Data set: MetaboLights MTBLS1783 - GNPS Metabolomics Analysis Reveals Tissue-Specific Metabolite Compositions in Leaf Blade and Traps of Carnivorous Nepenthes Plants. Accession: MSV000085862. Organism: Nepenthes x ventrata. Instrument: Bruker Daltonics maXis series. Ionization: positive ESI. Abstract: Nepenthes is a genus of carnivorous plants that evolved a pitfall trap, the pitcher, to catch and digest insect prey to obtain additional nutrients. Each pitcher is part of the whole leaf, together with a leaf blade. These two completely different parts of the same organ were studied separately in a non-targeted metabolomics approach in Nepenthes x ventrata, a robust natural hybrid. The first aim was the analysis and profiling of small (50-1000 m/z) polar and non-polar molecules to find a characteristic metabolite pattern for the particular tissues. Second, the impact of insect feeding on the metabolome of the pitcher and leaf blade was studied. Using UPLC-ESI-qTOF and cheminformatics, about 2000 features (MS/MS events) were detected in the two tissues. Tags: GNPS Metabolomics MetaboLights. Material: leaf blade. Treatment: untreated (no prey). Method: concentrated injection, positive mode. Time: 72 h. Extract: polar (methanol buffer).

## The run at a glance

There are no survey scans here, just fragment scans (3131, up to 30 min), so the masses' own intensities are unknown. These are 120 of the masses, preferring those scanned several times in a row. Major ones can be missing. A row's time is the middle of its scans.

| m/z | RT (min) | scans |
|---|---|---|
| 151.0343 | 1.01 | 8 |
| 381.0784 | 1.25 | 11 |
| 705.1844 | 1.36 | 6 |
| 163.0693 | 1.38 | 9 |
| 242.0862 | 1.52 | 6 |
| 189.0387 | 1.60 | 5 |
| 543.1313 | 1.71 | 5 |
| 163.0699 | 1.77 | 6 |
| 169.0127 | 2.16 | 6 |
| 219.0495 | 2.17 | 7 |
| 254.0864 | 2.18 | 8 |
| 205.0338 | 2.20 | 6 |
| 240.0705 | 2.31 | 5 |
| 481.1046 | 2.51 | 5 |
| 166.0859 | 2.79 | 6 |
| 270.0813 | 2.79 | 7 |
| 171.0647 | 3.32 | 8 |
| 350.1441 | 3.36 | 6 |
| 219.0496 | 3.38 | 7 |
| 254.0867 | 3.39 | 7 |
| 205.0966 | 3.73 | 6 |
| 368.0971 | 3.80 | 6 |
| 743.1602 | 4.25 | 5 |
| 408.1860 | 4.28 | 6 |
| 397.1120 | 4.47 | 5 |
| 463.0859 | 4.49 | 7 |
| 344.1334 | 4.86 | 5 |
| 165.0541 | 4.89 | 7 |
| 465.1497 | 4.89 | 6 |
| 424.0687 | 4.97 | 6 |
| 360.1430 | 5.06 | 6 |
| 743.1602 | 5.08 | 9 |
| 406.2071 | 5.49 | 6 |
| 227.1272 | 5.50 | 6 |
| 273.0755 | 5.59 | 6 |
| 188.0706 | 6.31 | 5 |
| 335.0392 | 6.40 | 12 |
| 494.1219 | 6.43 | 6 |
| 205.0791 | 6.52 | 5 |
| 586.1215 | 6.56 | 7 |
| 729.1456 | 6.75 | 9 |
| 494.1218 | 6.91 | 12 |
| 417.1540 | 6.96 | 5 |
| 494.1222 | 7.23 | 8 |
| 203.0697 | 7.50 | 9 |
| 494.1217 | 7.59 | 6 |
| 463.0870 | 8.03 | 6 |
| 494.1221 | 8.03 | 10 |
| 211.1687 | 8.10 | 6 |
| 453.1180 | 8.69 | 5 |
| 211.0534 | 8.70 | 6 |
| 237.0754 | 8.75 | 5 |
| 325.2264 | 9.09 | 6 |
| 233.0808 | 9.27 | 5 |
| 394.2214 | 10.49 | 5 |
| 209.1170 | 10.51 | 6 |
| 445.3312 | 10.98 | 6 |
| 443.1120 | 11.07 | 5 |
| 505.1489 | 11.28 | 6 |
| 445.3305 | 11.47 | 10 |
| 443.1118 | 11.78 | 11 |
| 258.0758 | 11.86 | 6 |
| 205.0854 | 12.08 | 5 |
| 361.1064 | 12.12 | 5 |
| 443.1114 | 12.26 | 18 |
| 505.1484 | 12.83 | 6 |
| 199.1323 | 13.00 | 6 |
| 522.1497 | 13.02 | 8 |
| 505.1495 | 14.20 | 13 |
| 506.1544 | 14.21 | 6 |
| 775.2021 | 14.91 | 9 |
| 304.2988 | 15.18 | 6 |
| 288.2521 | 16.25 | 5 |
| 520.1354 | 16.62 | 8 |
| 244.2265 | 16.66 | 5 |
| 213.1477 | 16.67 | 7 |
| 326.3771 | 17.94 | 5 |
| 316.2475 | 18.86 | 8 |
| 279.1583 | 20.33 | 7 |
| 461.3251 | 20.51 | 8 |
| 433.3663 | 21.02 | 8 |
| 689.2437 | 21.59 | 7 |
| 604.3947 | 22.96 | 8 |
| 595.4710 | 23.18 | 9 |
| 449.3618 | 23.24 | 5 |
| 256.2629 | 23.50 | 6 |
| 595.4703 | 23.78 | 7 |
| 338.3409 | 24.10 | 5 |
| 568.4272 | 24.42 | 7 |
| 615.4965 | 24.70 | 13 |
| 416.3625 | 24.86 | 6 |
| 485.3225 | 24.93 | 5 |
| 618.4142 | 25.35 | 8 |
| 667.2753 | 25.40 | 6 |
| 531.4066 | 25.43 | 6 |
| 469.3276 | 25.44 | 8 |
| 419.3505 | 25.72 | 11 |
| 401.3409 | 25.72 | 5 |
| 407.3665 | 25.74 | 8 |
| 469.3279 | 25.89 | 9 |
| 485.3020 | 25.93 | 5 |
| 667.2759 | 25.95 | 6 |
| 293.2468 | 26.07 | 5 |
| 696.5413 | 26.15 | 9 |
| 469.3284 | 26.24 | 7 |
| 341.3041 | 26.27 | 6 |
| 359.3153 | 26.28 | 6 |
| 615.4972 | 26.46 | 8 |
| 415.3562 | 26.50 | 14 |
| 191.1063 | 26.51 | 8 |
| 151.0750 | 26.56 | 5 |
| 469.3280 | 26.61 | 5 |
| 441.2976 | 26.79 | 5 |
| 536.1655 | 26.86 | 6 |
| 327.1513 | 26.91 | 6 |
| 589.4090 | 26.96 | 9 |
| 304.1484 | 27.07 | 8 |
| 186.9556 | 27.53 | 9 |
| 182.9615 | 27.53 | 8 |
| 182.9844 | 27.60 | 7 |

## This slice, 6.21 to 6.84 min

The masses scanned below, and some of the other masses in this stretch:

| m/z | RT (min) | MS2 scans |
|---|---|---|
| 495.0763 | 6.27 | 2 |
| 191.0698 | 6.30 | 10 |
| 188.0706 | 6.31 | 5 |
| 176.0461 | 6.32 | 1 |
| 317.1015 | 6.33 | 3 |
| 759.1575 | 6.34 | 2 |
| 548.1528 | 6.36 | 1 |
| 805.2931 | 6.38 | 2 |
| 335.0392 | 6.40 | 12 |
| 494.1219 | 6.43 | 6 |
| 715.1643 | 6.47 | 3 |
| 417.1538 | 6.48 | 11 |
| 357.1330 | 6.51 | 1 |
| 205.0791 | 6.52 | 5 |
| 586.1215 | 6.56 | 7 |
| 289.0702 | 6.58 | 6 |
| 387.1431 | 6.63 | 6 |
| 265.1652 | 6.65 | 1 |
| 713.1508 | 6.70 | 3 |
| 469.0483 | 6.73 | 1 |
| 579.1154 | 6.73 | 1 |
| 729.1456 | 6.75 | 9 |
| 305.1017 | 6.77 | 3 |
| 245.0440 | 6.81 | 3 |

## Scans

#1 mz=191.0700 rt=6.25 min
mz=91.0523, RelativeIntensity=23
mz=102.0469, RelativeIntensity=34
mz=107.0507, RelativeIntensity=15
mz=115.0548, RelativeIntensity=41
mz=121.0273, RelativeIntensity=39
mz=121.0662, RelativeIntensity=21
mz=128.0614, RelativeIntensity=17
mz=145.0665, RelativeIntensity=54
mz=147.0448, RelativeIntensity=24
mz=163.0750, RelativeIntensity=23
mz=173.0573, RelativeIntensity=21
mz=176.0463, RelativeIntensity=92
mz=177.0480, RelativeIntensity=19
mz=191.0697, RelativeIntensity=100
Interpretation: Ion C11H11O3+, likely [M+H]+ of C11H10O3; structure open. A better scan would help confirm this.
Annotated peaks:
  191.0697 C11H11O3+ precursor
  176.0463 C10H8O3+•
  163.0750 C10H11O2+ (CO lost)
  128.0614 C10H8+•
  121.0273 C7H5O2+ (C4H6O lost)
  115.0548 C9H7+ (C2H4O3 lost)
  102.0469 C8H6+•

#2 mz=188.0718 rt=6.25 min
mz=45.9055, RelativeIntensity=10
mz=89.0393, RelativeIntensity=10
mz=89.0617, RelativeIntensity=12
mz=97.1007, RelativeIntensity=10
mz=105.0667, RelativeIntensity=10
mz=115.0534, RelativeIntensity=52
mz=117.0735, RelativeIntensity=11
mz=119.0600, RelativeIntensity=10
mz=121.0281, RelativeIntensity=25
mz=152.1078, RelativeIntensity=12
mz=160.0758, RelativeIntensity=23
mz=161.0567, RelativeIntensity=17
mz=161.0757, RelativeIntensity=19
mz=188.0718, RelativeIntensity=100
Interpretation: Precursor loses CO to 160.0758. Small ions: 97.1007 C7H13+.

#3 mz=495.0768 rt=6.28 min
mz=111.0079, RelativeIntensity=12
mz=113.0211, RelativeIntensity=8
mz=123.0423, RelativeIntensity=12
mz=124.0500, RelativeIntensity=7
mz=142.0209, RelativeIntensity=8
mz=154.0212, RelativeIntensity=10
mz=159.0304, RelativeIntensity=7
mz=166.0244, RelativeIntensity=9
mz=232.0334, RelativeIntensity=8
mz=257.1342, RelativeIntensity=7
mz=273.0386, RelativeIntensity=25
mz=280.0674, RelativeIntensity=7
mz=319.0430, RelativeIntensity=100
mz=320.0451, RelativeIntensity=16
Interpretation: [M+H]+ of C21H18O14; a weak lead is Hibifolin, O=C(O)C1OC(Oc2c(O)cc(O)c3c(=O)c(O)c(-c4ccc(O)c(O)c4)oc23)C(O)C(O)C1O or something close to it. Class: Flavonoids.
Annotated peaks:
  319.0430 C15H11O8+
  273.0386 C14H9O6+
  111.0079 C5H3O3+
Possible structures for C21H18O14 [M+H]+ (probability):
  Hibifolin, O=C(O)C1OC(Oc2c(O)cc(O)c3c(=O)c(O)c(-c4ccc(O)c(O)c4)oc23)C(O)C(O)C1O (18%)
  Myricetin 3-glucuronide, O=C(O)C1OC(Oc2c(-c3cc(O)c(O)c(O)c3)oc3cc(O)cc(O)c3c2=O)C(O)C(O)C1O (4%)
  myricetin 7-O-glucuronide, O=C(O)C1OC(Oc2cc(O)c3c(=O)c(O)c(-c4cc(O)c(O)c(O)c4)oc3c2)C(O)C(O)C1O (4%)
  not listed (74%)

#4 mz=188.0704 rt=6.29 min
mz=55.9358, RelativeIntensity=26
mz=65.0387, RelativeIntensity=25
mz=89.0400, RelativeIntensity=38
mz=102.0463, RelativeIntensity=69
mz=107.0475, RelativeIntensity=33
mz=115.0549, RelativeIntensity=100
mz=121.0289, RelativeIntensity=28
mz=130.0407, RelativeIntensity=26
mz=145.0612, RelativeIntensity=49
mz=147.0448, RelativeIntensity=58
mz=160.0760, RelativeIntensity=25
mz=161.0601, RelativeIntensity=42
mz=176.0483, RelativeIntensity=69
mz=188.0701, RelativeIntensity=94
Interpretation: Tentative composition C11H10NO2+.

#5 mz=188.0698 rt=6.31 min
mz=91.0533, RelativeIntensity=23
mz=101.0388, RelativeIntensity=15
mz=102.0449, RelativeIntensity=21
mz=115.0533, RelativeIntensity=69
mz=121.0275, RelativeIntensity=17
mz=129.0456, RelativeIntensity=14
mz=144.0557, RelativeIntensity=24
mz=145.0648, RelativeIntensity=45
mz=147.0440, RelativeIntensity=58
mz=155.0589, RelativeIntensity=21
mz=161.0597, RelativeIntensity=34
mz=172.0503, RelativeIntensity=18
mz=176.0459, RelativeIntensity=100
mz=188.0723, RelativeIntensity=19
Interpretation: Composition C11H10NO2+; not identified further.
Annotated peaks:
  161.0597 C10H9O2+ (HCN lost)
  147.0440 C9H7O2+ (C2H3N lost)
  145.0648 C10H9O+ (HNCO lost)
  144.0557 C10H8O+•
  121.0275 C7H5O2+ (C4H5N lost)
  115.0533 C9H7+ (C2H3NO2 lost)
  101.0388 C8H5+ (C3H5NO2 lost)
  91.0533 C7H7+ (C4H3NO2 lost)

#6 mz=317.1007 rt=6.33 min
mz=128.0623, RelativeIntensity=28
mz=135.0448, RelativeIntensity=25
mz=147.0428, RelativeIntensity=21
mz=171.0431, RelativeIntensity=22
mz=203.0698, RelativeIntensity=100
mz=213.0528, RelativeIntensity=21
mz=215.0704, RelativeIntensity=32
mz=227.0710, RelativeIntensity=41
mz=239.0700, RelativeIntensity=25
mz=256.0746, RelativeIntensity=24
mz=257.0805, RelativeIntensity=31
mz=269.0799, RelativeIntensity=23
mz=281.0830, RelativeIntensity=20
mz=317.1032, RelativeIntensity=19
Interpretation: Composition C17H17O6+; not identified further.
Annotated peaks:
  317.1032 C17H17O6+ precursor
  269.0799 C16H13O4+ (CH4O2 lost)
  257.0805 C15H13O4+ (C2H4O2 lost)
  239.0700 C15H11O3+ (C2H6O3 lost)
  215.0704 C13H11O3+
  213.0528 C13H9O3+
  203.0698 C12H11O3+
  171.0431 C11H7O2+
  147.0428 C9H7O2+
  128.0623 C10H8+•

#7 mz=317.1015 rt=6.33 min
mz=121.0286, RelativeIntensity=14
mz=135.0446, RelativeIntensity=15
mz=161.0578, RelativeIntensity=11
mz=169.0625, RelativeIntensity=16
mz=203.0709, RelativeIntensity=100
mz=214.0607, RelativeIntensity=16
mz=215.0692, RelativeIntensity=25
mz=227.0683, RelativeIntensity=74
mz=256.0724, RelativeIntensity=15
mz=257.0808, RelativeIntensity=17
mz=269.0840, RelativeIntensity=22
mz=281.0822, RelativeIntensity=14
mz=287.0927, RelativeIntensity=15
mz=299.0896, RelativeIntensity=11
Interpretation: Composition C17H17O6+; not identified further.

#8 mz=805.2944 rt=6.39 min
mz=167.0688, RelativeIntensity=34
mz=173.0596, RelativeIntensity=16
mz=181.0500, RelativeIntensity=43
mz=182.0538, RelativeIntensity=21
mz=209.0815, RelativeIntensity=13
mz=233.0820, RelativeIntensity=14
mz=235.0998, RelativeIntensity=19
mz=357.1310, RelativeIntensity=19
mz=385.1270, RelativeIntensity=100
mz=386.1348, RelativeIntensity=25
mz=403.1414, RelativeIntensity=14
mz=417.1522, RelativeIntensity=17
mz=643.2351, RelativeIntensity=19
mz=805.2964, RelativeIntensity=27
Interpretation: Unknown.

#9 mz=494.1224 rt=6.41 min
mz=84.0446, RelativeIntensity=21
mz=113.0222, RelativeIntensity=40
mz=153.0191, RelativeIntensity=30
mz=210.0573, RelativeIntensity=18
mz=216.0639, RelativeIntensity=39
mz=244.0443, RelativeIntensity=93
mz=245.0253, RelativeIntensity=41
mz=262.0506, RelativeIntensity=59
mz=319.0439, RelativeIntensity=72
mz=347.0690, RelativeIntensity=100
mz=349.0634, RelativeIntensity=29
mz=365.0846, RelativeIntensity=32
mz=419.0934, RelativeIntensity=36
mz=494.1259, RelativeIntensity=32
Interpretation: Ion C21H24N3O9S+, likely [M+H]+ of C21H23N3O9S; structure open. Class: Carboxylic acids and derivatives.
Annotated peaks:
  494.1259 C21H24N3O9S+ precursor
  419.0934 C18H17N3O9+•
  365.0846 C17H17O9+
  349.0634 C19H13N2O3S+
  347.0690 C16H15N2O5S+
  319.0439 C15H11O8+
  245.0253 C13H9O3S+
  244.0443 C9H10NO7+
  210.0573 C10H12NO2S+
  113.0222 C5H5O3+
  84.0446 C4H6NO+
Possible structures for C21H23N3O9S [M+H]+ (probability):
  CC1=C(SCC(NC(=O)CCC(N)C(=O)O)C(=O)NCC(=O)O)C(=O)c2c(O)cccc2C1=O (50%)
  not listed (50%)

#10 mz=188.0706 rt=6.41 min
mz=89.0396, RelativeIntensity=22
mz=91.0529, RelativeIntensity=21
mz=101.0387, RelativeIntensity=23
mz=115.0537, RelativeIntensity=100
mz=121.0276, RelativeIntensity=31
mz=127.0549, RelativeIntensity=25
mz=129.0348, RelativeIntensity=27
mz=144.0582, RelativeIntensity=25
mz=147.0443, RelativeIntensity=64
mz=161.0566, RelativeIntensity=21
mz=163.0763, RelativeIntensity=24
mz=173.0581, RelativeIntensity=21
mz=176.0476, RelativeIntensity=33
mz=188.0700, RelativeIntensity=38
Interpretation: Composition C11H10NO2+; not identified further. A better scan would help confirm this.
Annotated peaks:
  188.0700 C11H10NO2+ precursor
  147.0443 C9H7O2+ (C2H3N lost)
  121.0276 C7H5O2+ (C4H5N lost)
  115.0537 C9H7+ (C2H3NO2 lost)
  101.0387 C8H5+ (C3H5NO2 lost)

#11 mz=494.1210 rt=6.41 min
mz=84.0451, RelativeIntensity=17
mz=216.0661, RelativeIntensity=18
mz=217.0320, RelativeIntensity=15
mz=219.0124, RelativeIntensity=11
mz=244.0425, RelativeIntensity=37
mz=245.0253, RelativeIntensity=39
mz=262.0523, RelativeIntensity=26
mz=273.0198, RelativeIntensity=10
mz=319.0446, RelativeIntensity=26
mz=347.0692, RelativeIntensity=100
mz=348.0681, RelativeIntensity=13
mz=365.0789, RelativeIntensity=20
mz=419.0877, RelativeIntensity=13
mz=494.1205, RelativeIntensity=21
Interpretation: Ion C21H24N3O9S+, likely [M+H]+ of C21H23N3O9S; structure open. Class: Carboxylic acids and derivatives.
Annotated peaks:
  494.1205 C21H24N3O9S+ precursor
  419.0877 C19H19N2O7S+ (C2H5NO2 lost)
  365.0789 C16H17N2O6S+
  348.0681 C20H14NO3S+
  347.0692 C16H15N2O5S+
  319.0446 C15H11O8+
  273.0198 C14H9O4S+
  262.0523 C13H12NO3S+
  245.0253 C13H9O3S+
  244.0425 C13H10NO2S+
  219.0124 C7H7O8+
  84.0451 C4H6NO+
Possible structures for C21H23N3O9S [M+H]+ (probability):
  CC1=C(SCC(NC(=O)CCC(N)C(=O)O)C(=O)NCC(=O)O)C(=O)c2c(O)cccc2C1=O (50%)
  not listed (50%)

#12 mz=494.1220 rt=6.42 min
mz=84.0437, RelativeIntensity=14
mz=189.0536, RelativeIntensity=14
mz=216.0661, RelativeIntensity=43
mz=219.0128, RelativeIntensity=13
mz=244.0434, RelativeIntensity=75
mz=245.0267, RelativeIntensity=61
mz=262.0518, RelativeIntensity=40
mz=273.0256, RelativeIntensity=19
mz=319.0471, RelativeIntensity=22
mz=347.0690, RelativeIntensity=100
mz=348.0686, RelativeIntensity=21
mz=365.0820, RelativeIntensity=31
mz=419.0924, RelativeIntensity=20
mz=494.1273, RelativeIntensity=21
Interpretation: Ion C21H24N3O9S+, likely [M+H]+ of C21H23N3O9S; structure open. Class: Carboxylic acids and derivatives.
Annotated peaks:
  419.0924 C18H17N3O9+•
  347.0690 C16H15N2O5S+
  319.0471 C12H15O8S+
  273.0256 C7H13O9S+
  262.0518 C13H12NO3S+
  245.0267 C13H9O3S+
  244.0434 C9H10NO7+
  219.0128 C7H7O8+
  189.0536 C11H9O3+
  84.0437 C4H6NO+
Possible structures for C21H23N3O9S [M+H]+ (probability):
  CC1=C(SCC(NC(=O)CCC(N)C(=O)O)C(=O)NCC(=O)O)C(=O)c2c(O)cccc2C1=O (50%)
  not listed (50%)

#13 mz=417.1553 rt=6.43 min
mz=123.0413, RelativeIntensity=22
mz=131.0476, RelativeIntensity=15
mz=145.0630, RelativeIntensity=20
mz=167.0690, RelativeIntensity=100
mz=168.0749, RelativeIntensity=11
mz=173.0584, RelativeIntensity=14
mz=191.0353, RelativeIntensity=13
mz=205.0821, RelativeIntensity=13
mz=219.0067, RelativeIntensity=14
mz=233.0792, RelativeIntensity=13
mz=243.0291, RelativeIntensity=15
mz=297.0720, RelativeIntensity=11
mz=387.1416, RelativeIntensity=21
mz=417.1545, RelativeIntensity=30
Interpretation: Composition C22H25O8+; not identified further. A better scan would help confirm this.
Annotated peaks:
  417.1545 C22H25O8+ precursor
  387.1416 C21H23O7+ (CH2O lost)
  243.0291 C13H7O5+
  233.0792 C13H13O4+
  173.0584 C11H9O2+
  167.0690 C9H11O3+
Possible structures for C22H26O9 [M+H-H2O]+ (probability):
  Ciwujiatone, COc1cc(C(=O)C2COC(c3cc(OC)c(O)c(OC)c3)C2CO)cc(OC)c1O (27%)
  not listed (73%)

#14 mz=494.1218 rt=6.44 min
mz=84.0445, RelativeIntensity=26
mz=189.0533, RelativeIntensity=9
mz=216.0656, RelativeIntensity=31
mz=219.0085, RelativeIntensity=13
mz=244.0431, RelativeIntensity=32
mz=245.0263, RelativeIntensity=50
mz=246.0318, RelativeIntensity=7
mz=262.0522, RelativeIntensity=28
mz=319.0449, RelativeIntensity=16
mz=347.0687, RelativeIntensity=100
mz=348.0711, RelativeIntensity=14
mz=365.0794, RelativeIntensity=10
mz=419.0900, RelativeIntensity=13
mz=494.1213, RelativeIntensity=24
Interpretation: Ion C21H24N3O9S+, likely [M+H]+ of C21H23N3O9S; structure open. Class: Carboxylic acids and derivatives.
Annotated peaks:
  494.1213 C21H24N3O9S+ precursor
  419.0900 C19H19N2O7S+ (C2H5NO2 lost)
  365.0794 C16H17N2O6S+
  347.0687 C16H15N2O5S+
  319.0449 C15H11O8+
  262.0522 C13H12NO3S+
  245.0263 C13H9O3S+
  219.0085 C9H5N3O2S+•
  216.0656 C12H10NO3+
  189.0533 C11H9O3+
  84.0445 C4H6NO+
Possible structures for C21H23N3O9S [M+H]+ (probability):
  CC1=C(SCC(NC(=O)CCC(N)C(=O)O)C(=O)NCC(=O)O)C(=O)c2c(O)cccc2C1=O (50%)
  not listed (50%)

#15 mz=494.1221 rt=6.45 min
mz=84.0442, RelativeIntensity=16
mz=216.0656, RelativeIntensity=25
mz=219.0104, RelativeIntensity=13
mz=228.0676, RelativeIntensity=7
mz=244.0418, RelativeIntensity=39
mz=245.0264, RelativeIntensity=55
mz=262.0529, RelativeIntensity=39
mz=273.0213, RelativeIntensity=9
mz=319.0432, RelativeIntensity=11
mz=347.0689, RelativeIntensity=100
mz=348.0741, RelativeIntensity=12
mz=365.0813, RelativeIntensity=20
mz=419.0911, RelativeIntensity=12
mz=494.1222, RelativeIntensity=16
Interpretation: Ion C21H24N3O9S+, likely [M+H]+ of C21H23N3O9S; structure open. Class: Carboxylic acids and derivatives.
Annotated peaks:
  494.1222 C21H24N3O9S+ precursor
  419.0911 C19H19N2O7S+ (C2H5NO2 lost)
  365.0813 C19H15N3O3S+•
  347.0689 C16H15N2O5S+
  319.0432 C15H11O8+
  273.0213 C14H9O4S+
  262.0529 C13H12NO3S+
  245.0264 C13H9O3S+
  244.0418 C13H10NO2S+
  228.0676 C10H14NO3S+
  219.0104 C11H7O3S+
  216.0656 C12H10NO3+
  84.0442 C4H6NO+
Possible structures for C21H23N3O9S [M+H]+ (probability):
  CC1=C(SCC(NC(=O)CCC(N)C(=O)O)C(=O)NCC(=O)O)C(=O)c2c(O)cccc2C1=O (50%)
  not listed (50%)

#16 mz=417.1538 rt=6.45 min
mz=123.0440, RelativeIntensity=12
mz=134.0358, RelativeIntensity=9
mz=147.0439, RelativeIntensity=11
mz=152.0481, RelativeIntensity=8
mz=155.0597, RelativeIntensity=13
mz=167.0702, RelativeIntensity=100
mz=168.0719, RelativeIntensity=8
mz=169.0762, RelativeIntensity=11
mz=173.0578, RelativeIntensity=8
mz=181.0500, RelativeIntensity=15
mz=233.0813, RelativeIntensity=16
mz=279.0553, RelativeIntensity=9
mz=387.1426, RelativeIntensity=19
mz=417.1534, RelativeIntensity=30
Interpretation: Composition C22H25O8+; not identified further. A better scan would help confirm this.
Annotated peaks:
  417.1534 C22H25O8+ precursor
  387.1426 C21H23O7+ (CH2O lost)
  233.0813 C13H13O4+
  167.0702 C9H11O3+
  147.0439 C9H7O2+
  123.0440 C7H7O2+
Possible structures for C22H26O9 [M+H-H2O]+ (probability):
  Ciwujiatone, COc1cc(C(=O)C2COC(c3cc(OC)c(O)c(OC)c3)C2CO)cc(OC)c1O (30%)
  not listed (70%)

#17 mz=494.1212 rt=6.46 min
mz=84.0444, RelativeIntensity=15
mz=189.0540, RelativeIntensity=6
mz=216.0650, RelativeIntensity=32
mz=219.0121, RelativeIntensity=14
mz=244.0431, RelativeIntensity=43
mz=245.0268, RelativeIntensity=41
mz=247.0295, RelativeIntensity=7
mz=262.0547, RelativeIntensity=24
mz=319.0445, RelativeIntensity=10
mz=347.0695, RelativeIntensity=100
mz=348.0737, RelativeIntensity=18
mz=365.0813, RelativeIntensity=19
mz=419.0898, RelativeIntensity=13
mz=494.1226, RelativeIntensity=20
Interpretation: [M+H]+ of C21H23N3O9S; a weak lead is CC1=C(SCC(NC(=O)CCC(N)C(=O)O)C(=O)NCC(=O)O)C(=O)c2c(O)cccc2C1=O or something close to it. Class: Carboxylic acids and derivatives.
Annotated peaks:
  494.1226 C21H24N3O9S+ precursor
  419.0898 C19H19N2O7S+ (C2H5NO2 lost)
  365.0813 C19H15N3O3S+•
  347.0695 C16H15N2O5S+
  319.0445 C15H11O8+
  262.0547 C9H12NO8+
  245.0268 C13H9O3S+
  219.0121 C7H7O8+
  189.0540 C11H9O3+
  84.0444 C4H6NO+

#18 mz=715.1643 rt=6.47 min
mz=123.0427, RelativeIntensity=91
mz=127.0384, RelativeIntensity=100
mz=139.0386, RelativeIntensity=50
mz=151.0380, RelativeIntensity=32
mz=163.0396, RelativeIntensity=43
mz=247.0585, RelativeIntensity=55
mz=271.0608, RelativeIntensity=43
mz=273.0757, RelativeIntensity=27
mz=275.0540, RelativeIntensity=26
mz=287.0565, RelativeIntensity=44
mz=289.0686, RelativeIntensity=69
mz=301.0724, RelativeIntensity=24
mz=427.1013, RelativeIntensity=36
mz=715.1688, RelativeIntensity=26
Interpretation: Tentative composition C37H31O15+.
Annotated peaks:
  715.1688 C37H31O15+ precursor
  427.1013 C22H19O9+
  289.0686 C15H13O6+
  275.0540 C14H11O6+
  273.0757 C15H13O5+
  247.0585 C13H11O5+
  151.0380 C8H7O3+
  139.0386 C7H7O3+
  127.0384 C6H7O3+
  123.0427 C7H7O2+

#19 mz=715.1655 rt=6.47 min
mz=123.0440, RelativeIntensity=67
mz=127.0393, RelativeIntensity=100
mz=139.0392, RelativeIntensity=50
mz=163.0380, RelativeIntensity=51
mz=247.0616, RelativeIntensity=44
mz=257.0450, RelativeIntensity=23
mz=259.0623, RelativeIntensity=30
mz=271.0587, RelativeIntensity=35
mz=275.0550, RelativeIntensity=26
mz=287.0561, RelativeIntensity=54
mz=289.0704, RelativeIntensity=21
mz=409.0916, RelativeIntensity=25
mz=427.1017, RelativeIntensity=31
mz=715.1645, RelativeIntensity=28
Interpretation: Tentative composition C37H31O15+.
Annotated peaks:
  715.1645 C37H31O15+ precursor
  427.1017 C22H19O9+
  409.0916 C22H17O8+
  289.0704 C15H13O6+
  275.0550 C14H11O6+
  271.0587 C15H11O5+
  257.0450 C14H9O5+
  163.0380 C9H7O3+
  139.0392 C7H7O3+
  127.0393 C6H7O3+
  123.0440 C7H7O2+

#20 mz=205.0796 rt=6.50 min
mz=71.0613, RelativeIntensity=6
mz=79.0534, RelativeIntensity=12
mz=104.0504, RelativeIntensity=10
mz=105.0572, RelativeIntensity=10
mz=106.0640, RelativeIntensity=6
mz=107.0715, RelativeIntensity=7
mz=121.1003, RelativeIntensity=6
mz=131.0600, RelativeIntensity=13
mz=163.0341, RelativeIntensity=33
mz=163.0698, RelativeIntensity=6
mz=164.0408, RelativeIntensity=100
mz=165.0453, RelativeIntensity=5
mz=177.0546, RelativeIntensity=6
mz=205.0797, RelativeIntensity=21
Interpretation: Composition C11H13N2S+; not identified further. A better scan would help confirm this.

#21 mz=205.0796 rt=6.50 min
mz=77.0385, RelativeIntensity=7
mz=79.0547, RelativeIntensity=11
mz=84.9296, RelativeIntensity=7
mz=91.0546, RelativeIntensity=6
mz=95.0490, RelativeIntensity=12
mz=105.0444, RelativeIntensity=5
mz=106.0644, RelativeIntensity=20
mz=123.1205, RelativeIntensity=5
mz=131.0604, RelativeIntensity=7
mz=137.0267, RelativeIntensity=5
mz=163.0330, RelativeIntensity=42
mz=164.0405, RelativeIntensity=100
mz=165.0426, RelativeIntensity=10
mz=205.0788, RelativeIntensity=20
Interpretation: Ion C11H13N2S+, likely [M+H]+ of C11H12N2S; structure open. A better scan would help confirm this.
Annotated peaks:
  205.0788 C11H13N2S+ precursor
  164.0405 C8H8N2S+•
  131.0604 C8H7N2+ (C3H6S lost)
  106.0644 C7H8N+ (C4H5NS lost)
  105.0444 C6H5N2+
  91.0546 C7H7+
  79.0547 C6H7+
  77.0385 C6H5+
Possible structures for C11H12N2S [M+H]+ (probability):
  6-methyl-2-prop-2-enylsulfanyl-1H-benzimidazole, C=CCSc1nc2ccc(C)cc2[nH]1 (17%)
  not listed (83%)

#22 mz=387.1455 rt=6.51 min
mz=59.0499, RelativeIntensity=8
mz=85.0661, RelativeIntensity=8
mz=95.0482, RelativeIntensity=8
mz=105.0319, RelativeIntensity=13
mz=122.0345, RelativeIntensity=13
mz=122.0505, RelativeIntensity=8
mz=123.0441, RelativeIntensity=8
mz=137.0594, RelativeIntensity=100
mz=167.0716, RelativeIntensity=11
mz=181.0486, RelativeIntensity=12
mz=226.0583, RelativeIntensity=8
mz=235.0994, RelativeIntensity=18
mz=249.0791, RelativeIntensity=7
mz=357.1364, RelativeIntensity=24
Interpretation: Precursor loses CH2O to 357.1364. Small ions: 123.0441 C7H7O2+.

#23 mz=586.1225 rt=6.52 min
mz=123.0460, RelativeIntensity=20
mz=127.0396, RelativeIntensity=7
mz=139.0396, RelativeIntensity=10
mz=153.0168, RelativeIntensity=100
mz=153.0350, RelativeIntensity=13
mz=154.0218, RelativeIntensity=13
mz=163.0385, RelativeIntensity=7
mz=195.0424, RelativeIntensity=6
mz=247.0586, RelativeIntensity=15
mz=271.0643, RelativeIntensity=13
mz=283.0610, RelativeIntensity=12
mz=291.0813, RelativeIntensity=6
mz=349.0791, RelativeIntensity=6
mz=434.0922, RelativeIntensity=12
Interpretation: Tentative composition C24H28NO14S+. A better scan would help confirm this.
Annotated peaks:
  434.0922 C16H20NO13+
  349.0791 C10H21O11S+
  291.0813 C19H15OS+
  283.0610 C13H15O5S+
  271.0643 C8H15O10+
  247.0586 C13H11O5+
  195.0424 C13H7O2+
  163.0385 C9H7O3+
  153.0168 C7H5O4+

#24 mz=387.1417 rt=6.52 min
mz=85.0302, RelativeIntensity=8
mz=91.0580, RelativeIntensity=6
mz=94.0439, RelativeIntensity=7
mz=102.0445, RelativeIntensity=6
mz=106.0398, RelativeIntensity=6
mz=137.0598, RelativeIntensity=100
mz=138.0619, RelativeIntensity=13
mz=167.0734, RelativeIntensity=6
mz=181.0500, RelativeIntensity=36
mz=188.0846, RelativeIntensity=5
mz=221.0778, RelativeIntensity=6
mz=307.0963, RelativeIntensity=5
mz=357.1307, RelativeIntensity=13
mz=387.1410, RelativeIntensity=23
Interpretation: Ion C21H23O7+, likely [M+H]+ of C21H22O7; structure open. A better scan would help confirm this.
Annotated peaks:
  387.1410 C21H23O7+ precursor
  357.1307 C20H21O6+ (CH2O lost)
  307.0963 C19H15O4+
  137.0598 C8H9O2+

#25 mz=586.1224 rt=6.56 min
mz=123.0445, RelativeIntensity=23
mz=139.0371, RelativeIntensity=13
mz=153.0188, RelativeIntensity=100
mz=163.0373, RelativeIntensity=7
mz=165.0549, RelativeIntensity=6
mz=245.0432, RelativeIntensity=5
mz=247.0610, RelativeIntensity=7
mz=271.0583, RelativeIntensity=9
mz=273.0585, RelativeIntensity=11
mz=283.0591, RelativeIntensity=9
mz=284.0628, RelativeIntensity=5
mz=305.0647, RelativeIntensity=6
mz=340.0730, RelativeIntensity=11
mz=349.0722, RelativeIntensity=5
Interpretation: Tentative composition C24H28NO14S+. A better scan would help confirm this.

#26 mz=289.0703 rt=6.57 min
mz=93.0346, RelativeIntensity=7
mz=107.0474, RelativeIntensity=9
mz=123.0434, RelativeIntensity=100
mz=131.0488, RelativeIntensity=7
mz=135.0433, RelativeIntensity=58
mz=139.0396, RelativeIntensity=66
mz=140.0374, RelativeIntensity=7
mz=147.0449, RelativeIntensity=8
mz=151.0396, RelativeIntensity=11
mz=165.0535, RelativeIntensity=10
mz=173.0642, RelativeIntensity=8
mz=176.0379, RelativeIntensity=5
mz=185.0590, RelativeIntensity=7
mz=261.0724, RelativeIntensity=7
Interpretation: Composition C15H13O6+; not identified further. A better scan would help confirm this.
Annotated peaks:
  185.0590 C12H9O2+
  165.0535 C9H9O3+
  135.0433 C8H7O2+
  131.0488 C9H7O+
  123.0434 C7H7O2+

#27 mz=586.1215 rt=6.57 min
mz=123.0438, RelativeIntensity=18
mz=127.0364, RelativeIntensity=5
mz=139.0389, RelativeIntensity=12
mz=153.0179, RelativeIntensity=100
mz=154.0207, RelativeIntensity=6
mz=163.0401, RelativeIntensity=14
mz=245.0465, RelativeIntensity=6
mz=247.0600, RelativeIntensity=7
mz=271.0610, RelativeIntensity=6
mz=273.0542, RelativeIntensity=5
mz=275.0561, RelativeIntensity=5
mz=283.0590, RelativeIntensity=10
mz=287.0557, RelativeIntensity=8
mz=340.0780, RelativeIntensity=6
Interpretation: Tentative composition C24H28NO14S+. A better scan would help confirm this.
Annotated peaks:
  340.0780 C22H14NOS+
  287.0557 C15H11O6+
  283.0590 C16H11O5+
  275.0561 C11H15O6S+
  271.0610 C12H15O5S+
  247.0600 C13H11O5+
  245.0465 C10H13O5S+
  153.0179 C7H5O4+
  139.0389 C7H7O3+
  123.0438 C7H7O2+

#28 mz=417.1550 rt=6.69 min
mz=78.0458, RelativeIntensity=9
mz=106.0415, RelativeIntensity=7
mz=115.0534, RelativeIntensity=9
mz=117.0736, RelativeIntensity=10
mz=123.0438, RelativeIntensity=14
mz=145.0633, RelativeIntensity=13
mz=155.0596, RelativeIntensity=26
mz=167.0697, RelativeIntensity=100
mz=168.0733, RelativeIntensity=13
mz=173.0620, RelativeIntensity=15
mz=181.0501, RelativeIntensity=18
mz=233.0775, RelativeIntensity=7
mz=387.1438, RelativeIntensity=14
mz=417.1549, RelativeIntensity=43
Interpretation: Ion C22H25O8+, likely [M+H]+ of C22H24O8; structure open. A better scan would help confirm this.
Annotated peaks:
  417.1549 C22H25O8+ precursor
  387.1438 C21H23O7+ (CH2O lost)
  167.0697 C9H11O3+
  145.0633 C10H9O+
  123.0438 C7H7O2+
  115.0534 C9H7+

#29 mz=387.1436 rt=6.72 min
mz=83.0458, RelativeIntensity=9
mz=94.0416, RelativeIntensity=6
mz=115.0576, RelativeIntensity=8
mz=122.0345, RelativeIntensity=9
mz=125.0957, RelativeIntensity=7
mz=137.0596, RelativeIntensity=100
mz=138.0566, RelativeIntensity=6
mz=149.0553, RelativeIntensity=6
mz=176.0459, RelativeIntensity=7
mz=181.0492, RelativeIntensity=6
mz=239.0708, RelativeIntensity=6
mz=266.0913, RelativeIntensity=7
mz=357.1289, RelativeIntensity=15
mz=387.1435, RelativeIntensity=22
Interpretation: Ion C21H23O7+, likely [M+H]+ of C21H22O7; structure open. A better scan would help confirm this.
Annotated peaks:
  387.1435 C21H23O7+ precursor
  239.0708 C15H11O3+
  181.0492 C9H9O4+
  137.0596 C8H9O2+
  125.0957 C8H13O+

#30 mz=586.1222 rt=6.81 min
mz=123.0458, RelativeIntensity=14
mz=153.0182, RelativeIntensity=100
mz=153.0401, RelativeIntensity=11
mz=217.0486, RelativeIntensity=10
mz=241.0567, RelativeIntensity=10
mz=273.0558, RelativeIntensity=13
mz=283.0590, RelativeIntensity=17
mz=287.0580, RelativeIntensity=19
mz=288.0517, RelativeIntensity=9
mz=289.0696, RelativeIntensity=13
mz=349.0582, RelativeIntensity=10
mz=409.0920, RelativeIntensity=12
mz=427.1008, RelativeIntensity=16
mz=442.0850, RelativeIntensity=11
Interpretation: Tentative composition C24H28NO14S+.
Annotated peaks:
  427.1008 C22H19O9+
  289.0696 C15H13O6+
  288.0517 C11H14NO6S+
  287.0580 C12H15O6S+
  283.0590 C16H11O5+
  273.0558 C15H13O3S+
  241.0567 C10H11NO6+•
  217.0486 C12H9O4+
  153.0182 C7H5O4+

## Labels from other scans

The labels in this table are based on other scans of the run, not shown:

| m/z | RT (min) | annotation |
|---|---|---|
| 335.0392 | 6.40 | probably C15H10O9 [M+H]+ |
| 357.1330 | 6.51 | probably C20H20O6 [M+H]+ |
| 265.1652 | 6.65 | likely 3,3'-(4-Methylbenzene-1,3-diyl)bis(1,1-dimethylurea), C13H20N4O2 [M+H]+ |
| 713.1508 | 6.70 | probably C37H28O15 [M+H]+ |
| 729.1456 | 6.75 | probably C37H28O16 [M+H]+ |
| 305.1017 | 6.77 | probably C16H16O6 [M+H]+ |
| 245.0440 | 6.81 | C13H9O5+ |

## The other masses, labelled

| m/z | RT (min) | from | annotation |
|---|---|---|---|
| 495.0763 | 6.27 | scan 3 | tentatively Hibifolin or an isomer, C21H18O14 [M+H]+ |
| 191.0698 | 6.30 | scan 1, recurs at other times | probably C11H10O3 [M+H]+ (perhaps background, or a peak's tail) |
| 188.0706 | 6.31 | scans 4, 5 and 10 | tentatively C11H10NO2+ |
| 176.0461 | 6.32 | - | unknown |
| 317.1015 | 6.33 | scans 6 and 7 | C17H17O6+ |
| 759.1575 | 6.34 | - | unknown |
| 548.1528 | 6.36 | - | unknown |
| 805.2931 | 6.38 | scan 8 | unknown |
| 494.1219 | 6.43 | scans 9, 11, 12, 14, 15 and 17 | tentatively CC1=C(SCC(NC(=O)CCC(N)C(=O)O)C(=O)NCC(=O)O)C(=O)c2c(O)cccc2C1=O or an isomer, C21H23N3O9S [M+H]+ |
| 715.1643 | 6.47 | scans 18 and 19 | tentatively C37H31O15+ |
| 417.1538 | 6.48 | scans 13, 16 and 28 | probably C22H24O8 [M+H]+ |
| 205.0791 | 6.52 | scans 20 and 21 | probably C11H12N2S [M+H]+ |
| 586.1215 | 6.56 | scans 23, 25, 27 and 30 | tentatively C24H28NO14S+ |
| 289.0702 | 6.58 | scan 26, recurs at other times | probably C15H13O6+ (perhaps background, or a peak's tail) |
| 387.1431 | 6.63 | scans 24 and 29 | probably C21H22O7 [M+H]+ |
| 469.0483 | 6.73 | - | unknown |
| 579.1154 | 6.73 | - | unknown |